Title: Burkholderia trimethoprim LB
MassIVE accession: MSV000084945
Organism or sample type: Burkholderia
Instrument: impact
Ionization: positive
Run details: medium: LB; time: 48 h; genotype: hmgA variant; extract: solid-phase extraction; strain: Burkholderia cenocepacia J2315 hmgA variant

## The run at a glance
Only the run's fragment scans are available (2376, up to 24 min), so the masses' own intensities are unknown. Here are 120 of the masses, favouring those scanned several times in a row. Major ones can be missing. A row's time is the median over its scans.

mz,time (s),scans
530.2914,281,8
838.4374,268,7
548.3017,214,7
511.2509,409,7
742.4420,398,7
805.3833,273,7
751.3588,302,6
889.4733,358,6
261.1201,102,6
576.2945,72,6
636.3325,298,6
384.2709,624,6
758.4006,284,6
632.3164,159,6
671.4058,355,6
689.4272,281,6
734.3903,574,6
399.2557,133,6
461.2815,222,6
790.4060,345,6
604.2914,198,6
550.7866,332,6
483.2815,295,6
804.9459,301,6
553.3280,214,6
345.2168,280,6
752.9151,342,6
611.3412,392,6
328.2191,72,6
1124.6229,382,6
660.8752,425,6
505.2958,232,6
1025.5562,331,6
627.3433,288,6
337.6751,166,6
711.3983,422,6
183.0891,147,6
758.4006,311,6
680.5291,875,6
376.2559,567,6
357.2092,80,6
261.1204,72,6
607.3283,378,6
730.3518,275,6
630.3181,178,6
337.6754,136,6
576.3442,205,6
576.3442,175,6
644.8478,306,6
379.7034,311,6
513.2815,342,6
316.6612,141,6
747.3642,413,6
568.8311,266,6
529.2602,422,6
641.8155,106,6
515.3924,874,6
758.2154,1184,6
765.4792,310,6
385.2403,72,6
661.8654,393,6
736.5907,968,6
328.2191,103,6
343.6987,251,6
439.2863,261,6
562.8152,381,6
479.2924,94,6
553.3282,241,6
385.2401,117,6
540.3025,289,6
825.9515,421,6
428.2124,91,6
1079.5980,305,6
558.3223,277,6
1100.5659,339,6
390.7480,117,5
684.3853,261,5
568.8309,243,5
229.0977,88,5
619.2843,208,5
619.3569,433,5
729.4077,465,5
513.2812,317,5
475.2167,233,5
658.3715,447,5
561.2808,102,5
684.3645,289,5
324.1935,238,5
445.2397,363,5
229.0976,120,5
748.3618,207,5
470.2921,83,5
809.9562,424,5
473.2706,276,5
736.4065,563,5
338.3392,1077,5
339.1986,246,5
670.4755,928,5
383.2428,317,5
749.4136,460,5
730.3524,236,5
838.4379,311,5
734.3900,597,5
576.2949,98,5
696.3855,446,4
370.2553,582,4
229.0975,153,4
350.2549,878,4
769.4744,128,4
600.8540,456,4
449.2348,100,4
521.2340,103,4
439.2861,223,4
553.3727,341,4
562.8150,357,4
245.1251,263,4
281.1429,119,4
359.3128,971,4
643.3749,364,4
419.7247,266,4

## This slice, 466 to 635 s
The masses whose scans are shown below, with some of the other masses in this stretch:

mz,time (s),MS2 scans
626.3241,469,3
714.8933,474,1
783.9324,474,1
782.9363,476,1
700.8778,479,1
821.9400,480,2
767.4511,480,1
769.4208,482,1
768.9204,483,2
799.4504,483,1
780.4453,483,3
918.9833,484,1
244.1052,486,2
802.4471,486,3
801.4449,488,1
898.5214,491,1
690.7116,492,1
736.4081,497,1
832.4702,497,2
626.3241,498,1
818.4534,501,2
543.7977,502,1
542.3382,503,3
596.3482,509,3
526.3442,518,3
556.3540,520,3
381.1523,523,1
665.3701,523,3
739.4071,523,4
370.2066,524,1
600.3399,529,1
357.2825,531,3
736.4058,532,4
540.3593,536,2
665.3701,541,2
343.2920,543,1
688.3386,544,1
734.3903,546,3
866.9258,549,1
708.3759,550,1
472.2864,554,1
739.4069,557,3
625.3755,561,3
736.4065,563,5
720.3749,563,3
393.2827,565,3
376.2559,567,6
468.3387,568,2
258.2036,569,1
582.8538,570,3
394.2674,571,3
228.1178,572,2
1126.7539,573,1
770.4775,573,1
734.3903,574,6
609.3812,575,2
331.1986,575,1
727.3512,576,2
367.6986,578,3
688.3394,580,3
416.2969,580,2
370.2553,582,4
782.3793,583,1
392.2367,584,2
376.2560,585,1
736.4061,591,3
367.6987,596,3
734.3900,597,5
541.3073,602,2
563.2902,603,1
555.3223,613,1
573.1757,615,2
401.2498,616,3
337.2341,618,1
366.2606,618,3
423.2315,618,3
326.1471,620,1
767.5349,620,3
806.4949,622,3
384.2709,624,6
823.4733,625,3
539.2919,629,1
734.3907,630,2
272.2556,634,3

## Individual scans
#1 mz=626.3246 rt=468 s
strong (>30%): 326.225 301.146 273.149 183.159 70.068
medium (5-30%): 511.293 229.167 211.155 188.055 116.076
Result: Ion C31H44N7O7+, likely [M+H]+ of C31H43N7O7; structure open. A better scan would help confirm this. (p = 0.82).
Peaks:
- 211.155 C10H19N4O+
- 326.225 C20H28N3O+
- 511.293 C28H39N4O5+ (C3H5N3O2 lost)

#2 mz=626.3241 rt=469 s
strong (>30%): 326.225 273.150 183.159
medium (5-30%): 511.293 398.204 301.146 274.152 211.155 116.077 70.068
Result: Ion C31H44N7O7+, likely [M+H]+ of C31H43N7O7; structure open. A better scan would help confirm this. (p = 0.81).
Peaks:
- 211.155 C10H19N4O+
- 511.293 C28H39N4O5+ (C3H5N3O2 lost)

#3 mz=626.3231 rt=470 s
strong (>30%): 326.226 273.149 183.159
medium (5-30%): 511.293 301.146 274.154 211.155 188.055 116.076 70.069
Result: Ion formula probably C31H44N7O7+. A better scan would help confirm this. (p = 0.73).
Peaks:
- 211.155 C10H19N4O+
- 326.226 C13H32N3O6+
- 511.293 C28H39N4O5+ (C3H5N3O2 lost)

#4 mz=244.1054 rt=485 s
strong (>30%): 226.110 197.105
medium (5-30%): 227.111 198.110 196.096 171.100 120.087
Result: Ion formula probably C13H14N3O2+. A better scan would help confirm this.

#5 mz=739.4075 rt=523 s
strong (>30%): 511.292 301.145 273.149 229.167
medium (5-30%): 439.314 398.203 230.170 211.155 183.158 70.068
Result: Ion formula probably C37H55N8O8+. A better scan would help confirm this. (p = 0.63).
Peaks:
- 211.155 C10H19N4O+
- 273.149 C17H21O3+
- 398.203 C17H28N5O6+

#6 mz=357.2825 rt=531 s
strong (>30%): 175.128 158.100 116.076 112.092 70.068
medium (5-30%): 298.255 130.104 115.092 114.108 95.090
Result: Ion formula probably C18H37N4O3+. A better scan would help confirm this.

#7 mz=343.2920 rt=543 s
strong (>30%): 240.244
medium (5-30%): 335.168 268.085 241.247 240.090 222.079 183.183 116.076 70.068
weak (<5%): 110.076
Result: Ion formula probably C19H39N2O3+. A better scan would help confirm this. (p = 0.80)

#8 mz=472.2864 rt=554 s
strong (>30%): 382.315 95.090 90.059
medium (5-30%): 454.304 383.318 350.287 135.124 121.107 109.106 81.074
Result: Ion formula probably C24H42NO8+. A better scan would help confirm this. Much of the strong signal is not assigned to this ion.

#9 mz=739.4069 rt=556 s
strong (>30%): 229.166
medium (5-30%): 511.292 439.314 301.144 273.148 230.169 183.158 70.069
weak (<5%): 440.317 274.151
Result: Ion formula probably C37H55N8O8+. A better scan would help confirm this. (p = 0.51).
Peaks:
- 273.148 C17H21O3+

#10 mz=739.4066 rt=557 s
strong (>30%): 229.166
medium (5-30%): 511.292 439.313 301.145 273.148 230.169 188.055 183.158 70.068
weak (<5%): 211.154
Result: Ion formula probably C37H55N8O8+. A better scan would help confirm this. (p = 0.66).
Peaks:
- 188.055 C7H10NO5+

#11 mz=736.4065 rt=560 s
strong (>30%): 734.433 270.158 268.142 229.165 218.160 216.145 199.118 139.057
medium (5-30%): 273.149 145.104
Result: Formula: undetermined. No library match.

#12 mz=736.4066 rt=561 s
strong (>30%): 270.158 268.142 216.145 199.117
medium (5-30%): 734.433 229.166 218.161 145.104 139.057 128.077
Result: Formula: undetermined. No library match.

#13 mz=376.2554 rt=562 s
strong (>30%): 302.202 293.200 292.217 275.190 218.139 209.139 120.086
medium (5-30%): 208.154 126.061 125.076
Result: Ion formula probably C21H34N3O3+. A better scan would help confirm this.

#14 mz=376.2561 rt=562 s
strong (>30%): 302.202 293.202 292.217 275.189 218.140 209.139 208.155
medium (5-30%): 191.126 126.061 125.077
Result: Tentatively CC(C)(C)C(=O)Nc1cc(NC(=O)C(C)(C)C)cc(NC(=O)C(C)(C)C)c1 (C21H33N3O3, [M+H]+). A better scan would help confirm this. (p = 0.57).
Peaks:
- 293.202 C20H25N2+
Candidates for C21H33N3O3 [M+H]+, with the chance of each:
- CC(C)(C)C(=O)Nc1cc(NC(=O)C(C)(C)C)cc(NC(=O)C(C)(C)C)c1: 0.57
- other: 0.43

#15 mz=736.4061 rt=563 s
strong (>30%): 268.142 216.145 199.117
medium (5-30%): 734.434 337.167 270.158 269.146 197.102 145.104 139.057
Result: Formula: undetermined. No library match.

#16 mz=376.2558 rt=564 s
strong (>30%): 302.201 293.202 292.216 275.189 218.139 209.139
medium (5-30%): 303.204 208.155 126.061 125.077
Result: Tentatively CC(C)(C)C(=O)Nc1cc(NC(=O)C(C)(C)C)cc(NC(=O)C(C)(C)C)c1 (C21H33N3O3, [M+H]+). A better scan would help confirm this. (p = 0.60).
Peaks:
- 293.202 C20H25N2+
Candidates for C21H33N3O3 [M+H]+, with the chance of each:
- CC(C)(C)C(=O)Nc1cc(NC(=O)C(C)(C)C)cc(NC(=O)C(C)(C)C)c1: 0.60
- other: 0.40

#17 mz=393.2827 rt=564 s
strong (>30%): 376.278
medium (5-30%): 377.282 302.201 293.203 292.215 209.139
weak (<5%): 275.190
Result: Appears at about the same time as scan 14, and together they fit one molecule, C21H33N3O3, as [M+H]+ there and [M+NH4]+ here. That would make the ion C21H37N4O3+.

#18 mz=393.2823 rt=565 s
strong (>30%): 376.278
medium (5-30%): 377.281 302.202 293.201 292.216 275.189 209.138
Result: Elutes with scan 14, and together they fit one molecule, C21H33N3O3, as [M+H]+ there and [M+NH4]+ here. So this ion is probably C21H37N4O3+.

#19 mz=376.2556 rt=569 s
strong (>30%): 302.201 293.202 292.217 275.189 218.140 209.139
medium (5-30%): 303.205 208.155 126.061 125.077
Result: Ion formula probably C21H34N3O3+. A better scan would help confirm this.

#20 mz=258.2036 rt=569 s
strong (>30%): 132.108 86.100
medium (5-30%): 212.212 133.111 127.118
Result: Ion formula probably C14H28NO3+. A better scan would help confirm this. Much of the strong signal is not assigned to this ion.

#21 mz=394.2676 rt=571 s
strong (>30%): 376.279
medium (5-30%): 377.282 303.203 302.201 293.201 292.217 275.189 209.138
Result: Ion formula probably C21H36N3O4+. A better scan would help confirm this. Much of the strong signal is not assigned to this ion.

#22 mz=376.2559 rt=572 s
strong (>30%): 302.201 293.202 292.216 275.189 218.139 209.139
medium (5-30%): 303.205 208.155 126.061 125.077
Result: Tentatively CC(C)(C)C(=O)Nc1cc(NC(=O)C(C)(C)C)cc(NC(=O)C(C)(C)C)c1 (C21H33N3O3, [M+H]+). A better scan would help confirm this. (p = 0.61).
Peaks:
- 293.202 C20H25N2+
Candidates for C21H33N3O3 [M+H]+, with the chance of each:
- CC(C)(C)C(=O)Nc1cc(NC(=O)C(C)(C)C)cc(NC(=O)C(C)(C)C)c1: 0.61
- other: 0.39

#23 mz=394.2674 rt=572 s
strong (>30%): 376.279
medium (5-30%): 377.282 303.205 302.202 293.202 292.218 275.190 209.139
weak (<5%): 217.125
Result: Ion formula probably C21H36N3O4+. A better scan would help confirm this. Much of the strong signal is not assigned to this ion.

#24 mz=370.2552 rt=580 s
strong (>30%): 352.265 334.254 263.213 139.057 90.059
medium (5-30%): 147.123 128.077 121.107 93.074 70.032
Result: Ion formula probably C20H36NO5+. A better scan would help confirm this. Much of the strong signal is not assigned to this ion.

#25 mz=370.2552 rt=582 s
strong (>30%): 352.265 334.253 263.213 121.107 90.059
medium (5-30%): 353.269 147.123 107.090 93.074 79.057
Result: Ion formula probably C20H36NO5+. A better scan would help confirm this. Much of the strong signal is not assigned to this ion.

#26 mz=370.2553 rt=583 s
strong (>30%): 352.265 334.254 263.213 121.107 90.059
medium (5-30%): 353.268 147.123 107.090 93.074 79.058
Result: Ion formula probably C20H36NO5+. A better scan would help confirm this. Much of the strong signal is not assigned to this ion.

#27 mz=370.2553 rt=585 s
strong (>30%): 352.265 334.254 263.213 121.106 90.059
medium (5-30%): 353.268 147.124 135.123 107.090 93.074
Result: Ion formula probably C20H36NO5+. A better scan would help confirm this. Much of the strong signal is not assigned to this ion.

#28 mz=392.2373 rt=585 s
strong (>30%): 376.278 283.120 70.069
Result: Ion formula probably C20H35NNaO5+. Another ion of the same compound would help confirm this.

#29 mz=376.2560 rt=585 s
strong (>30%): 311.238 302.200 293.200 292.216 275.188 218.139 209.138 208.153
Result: Tentatively CC(C)(C)C(=O)Nc1cc(NC(=O)C(C)(C)C)cc(NC(=O)C(C)(C)C)c1 (C21H33N3O3, [M+H]+). A better scan would help confirm this. (p = 0.57).
Peaks:
- 293.200 C20H25N2+
Candidates for C21H33N3O3 [M+H]+, with the chance of each:
- CC(C)(C)C(=O)Nc1cc(NC(=O)C(C)(C)C)cc(NC(=O)C(C)(C)C)c1: 0.57
- other: 0.43

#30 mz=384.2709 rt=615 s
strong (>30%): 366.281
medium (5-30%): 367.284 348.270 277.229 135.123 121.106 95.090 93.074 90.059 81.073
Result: Ion formula probably C21H38NO5+. A better scan would help confirm this. Much of the strong signal is not assigned to this ion.

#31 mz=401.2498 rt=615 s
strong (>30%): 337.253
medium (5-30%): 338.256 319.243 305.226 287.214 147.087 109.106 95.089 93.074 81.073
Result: Ion formula probably C21H37O7+. A better scan would help confirm this. Much of the strong signal is not assigned to this ion.

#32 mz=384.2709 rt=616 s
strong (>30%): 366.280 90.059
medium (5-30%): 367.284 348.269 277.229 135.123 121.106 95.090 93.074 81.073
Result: Ion formula probably C21H38NO5+. A better scan would help confirm this. Much of the strong signal is not assigned to this ion.

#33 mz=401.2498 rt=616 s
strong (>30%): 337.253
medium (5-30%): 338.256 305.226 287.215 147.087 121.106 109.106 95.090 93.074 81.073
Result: Ion formula probably C21H37O7+. A better scan would help confirm this. Much of the strong signal is not assigned to this ion.

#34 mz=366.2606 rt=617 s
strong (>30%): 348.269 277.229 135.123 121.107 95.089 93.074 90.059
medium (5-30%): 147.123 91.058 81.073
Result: Ion formula probably C21H36NO4+. A better scan would help confirm this. Much of the strong signal is not assigned to this ion.

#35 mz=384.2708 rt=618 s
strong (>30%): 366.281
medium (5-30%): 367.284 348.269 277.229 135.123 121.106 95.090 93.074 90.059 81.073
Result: Ion formula probably C21H38NO5+. A better scan would help confirm this. Much of the strong signal is not assigned to this ion.

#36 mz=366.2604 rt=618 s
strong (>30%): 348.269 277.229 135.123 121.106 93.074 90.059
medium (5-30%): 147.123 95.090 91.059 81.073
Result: Ion formula probably C21H36NO4+. A better scan would help confirm this. Much of the strong signal is not assigned to this ion.

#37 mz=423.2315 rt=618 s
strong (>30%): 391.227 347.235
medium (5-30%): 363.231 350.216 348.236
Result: Ion formula probably C21H36NaO7+. A better scan would help confirm this.

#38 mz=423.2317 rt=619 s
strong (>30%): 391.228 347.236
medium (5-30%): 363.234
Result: Ion formula probably C21H36NaO7+. A better scan would help confirm this.

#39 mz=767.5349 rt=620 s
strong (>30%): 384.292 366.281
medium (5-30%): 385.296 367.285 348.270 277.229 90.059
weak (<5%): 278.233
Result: Ion formula probably C42H75N2O10+. A better scan would help confirm this. (p = 0.65).
Peaks:
- 277.229 C17H29N2O+
- 348.270 C25H34N+
- 384.292 C25H38NO2+

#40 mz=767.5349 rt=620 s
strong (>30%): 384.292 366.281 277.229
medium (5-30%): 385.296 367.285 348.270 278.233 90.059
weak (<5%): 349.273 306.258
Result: Ion formula probably C42H75N2O10+. A better scan would help confirm this. (p = 0.66).
Peaks:
- 277.229 C17H29N2O+
- 348.270 C25H34N+
- 366.281 C25H36NO+
- 384.292 C25H38NO2+

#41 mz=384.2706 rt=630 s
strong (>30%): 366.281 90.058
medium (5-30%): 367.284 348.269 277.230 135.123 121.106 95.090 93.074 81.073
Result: Ion formula probably C21H38NO5+. A better scan would help confirm this. Much of the strong signal is not assigned to this ion.

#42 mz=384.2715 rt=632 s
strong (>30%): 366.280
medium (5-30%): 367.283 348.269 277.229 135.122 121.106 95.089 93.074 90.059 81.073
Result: Ion formula probably C21H38NO5+. A better scan would help confirm this. Much of the strong signal is not assigned to this ion.

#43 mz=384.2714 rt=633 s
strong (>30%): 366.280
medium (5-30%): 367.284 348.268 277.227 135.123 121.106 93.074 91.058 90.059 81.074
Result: Ion formula probably C21H38NO5+. A better scan would help confirm this. Much of the strong signal is not assigned to this ion.

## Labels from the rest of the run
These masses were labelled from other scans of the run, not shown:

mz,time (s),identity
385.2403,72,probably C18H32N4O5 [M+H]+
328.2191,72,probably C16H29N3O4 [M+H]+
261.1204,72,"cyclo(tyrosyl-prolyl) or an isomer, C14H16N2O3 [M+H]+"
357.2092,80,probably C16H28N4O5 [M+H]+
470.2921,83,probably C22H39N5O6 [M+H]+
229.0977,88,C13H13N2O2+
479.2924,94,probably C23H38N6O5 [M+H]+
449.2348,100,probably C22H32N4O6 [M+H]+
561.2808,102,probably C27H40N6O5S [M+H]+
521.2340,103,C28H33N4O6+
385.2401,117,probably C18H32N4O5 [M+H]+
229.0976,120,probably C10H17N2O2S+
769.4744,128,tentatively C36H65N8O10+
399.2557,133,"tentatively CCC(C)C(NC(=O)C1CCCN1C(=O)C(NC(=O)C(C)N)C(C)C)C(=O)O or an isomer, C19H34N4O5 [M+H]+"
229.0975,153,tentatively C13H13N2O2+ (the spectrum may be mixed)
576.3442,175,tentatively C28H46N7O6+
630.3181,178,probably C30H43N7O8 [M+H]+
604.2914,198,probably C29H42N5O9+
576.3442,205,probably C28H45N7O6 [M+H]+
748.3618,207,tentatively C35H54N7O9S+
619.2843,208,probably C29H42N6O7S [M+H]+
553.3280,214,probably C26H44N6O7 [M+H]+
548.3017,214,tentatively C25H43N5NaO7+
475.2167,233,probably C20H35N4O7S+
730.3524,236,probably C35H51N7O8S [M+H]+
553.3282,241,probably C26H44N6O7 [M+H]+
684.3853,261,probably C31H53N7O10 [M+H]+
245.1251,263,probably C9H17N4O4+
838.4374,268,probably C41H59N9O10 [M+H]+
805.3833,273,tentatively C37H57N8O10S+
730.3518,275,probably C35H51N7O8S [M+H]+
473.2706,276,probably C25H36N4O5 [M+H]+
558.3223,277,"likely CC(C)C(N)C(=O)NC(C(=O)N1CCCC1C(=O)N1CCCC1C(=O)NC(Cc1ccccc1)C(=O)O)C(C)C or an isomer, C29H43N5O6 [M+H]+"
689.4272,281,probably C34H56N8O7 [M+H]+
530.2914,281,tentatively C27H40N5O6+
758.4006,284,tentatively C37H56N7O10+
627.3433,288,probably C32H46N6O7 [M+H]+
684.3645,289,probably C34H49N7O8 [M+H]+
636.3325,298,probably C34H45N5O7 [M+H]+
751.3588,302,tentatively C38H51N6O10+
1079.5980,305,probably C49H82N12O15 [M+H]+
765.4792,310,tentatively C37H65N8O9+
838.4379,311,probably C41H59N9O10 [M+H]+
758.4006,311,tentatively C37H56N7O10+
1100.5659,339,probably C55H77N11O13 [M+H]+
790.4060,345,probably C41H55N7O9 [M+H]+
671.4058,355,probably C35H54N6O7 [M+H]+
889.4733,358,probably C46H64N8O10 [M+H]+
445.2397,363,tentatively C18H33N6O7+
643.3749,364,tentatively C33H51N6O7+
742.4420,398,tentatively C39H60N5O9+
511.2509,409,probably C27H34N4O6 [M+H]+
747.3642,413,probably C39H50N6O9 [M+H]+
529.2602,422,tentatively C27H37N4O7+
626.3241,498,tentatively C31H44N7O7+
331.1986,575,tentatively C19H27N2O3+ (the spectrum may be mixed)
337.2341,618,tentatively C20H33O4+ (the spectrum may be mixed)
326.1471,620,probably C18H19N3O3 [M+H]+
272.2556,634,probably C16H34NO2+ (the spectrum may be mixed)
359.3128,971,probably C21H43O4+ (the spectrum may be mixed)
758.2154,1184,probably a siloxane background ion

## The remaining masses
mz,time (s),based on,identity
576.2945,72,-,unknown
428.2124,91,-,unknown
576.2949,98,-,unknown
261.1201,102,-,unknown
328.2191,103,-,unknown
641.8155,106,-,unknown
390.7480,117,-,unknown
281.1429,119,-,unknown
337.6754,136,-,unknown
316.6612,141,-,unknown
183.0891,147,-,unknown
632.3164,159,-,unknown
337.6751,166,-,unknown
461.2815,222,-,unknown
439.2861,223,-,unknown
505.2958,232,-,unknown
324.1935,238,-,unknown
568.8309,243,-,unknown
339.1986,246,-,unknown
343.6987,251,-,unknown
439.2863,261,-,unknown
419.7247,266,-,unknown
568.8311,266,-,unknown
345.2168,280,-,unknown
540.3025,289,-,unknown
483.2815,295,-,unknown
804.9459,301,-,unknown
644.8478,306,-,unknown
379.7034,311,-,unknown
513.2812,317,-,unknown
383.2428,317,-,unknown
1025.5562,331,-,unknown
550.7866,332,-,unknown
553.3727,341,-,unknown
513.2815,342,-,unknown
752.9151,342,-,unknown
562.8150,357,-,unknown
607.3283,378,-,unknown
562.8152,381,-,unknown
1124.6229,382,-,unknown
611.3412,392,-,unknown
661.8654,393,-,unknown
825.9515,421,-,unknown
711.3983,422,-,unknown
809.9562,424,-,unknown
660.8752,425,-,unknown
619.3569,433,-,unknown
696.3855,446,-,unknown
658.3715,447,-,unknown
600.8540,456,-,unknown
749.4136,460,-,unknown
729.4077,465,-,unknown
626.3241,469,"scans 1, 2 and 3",probably C31H43N7O7 [M+H]+
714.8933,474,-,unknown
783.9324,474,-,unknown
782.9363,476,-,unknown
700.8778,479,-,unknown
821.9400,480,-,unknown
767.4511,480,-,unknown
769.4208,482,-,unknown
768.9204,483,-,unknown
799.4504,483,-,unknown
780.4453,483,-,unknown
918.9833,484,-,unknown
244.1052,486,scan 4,tentatively C13H14N3O2+
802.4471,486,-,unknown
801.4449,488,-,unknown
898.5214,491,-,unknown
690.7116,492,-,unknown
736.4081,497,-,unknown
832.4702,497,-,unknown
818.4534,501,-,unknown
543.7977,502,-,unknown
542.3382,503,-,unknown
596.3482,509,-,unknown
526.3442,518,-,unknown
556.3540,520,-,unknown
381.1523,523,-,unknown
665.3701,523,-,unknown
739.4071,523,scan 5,tentatively C37H55N8O8+
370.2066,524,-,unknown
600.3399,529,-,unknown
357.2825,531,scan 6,tentatively C18H37N4O3+
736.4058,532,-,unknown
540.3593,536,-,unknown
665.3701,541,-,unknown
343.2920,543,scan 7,tentatively C19H39N2O3+
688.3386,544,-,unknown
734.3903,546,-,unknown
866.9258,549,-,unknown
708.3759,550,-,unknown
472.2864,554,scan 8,tentatively C24H42NO8+ (the spectrum may be mixed)
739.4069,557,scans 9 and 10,tentatively C37H55N8O8+
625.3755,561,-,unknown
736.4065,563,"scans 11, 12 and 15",unknown
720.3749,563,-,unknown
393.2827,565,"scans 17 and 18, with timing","probably [M+NH4]+ of the molecule that gives 376.2559 (C21H33N3O3), usually a lab contaminant"
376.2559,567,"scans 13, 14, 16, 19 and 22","tentatively CC(C)(C)C(=O)Nc1cc(NC(=O)C(C)(C)C)cc(NC(=O)C(C)(C)C)c1, C21H33N3O3 [M+H]+, usually a lab contaminant"
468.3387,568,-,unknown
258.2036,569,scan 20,tentatively C14H28NO3+ (the spectrum may be mixed)
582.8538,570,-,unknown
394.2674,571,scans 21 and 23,tentatively C21H36N3O4+ (the spectrum may be mixed)
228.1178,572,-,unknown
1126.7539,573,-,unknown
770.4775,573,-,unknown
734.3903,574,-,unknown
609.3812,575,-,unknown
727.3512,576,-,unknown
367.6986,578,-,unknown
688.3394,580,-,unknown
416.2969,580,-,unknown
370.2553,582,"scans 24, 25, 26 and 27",tentatively C20H36NO5+ (the spectrum may be mixed)
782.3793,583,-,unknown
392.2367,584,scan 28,tentatively C20H35NNaO5+
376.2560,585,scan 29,"tentatively CC(C)(C)C(=O)Nc1cc(NC(=O)C(C)(C)C)cc(NC(=O)C(C)(C)C)c1, C21H33N3O3 [M+H]+, usually a lab contaminant"
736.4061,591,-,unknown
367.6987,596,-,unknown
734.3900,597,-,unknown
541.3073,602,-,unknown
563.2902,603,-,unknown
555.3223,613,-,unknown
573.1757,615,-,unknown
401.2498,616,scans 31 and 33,tentatively C21H37O7+ (the spectrum may be mixed)
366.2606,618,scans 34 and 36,tentatively C21H36NO4+ (the spectrum may be mixed)
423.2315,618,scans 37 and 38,tentatively C21H36NaO7+
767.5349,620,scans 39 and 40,tentatively C42H75N2O10+
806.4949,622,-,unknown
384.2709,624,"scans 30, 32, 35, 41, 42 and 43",tentatively C21H38NO5+ (the spectrum may be mixed)
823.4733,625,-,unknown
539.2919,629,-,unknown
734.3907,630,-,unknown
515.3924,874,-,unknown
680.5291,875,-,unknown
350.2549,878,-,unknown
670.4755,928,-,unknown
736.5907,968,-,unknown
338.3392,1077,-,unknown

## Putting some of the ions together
- At 567 s, 2 masses probably come from one molecule, tentatively CC(C)(C)C(=O)Nc1cc(NC(=O)C(C)(C)C)cc(NC(=O)C(C)(C)C)c1 (C21H33N3O3), usually a lab contaminant: 376.2559 [M+H]+ and 393.2827 [M+NH4]+.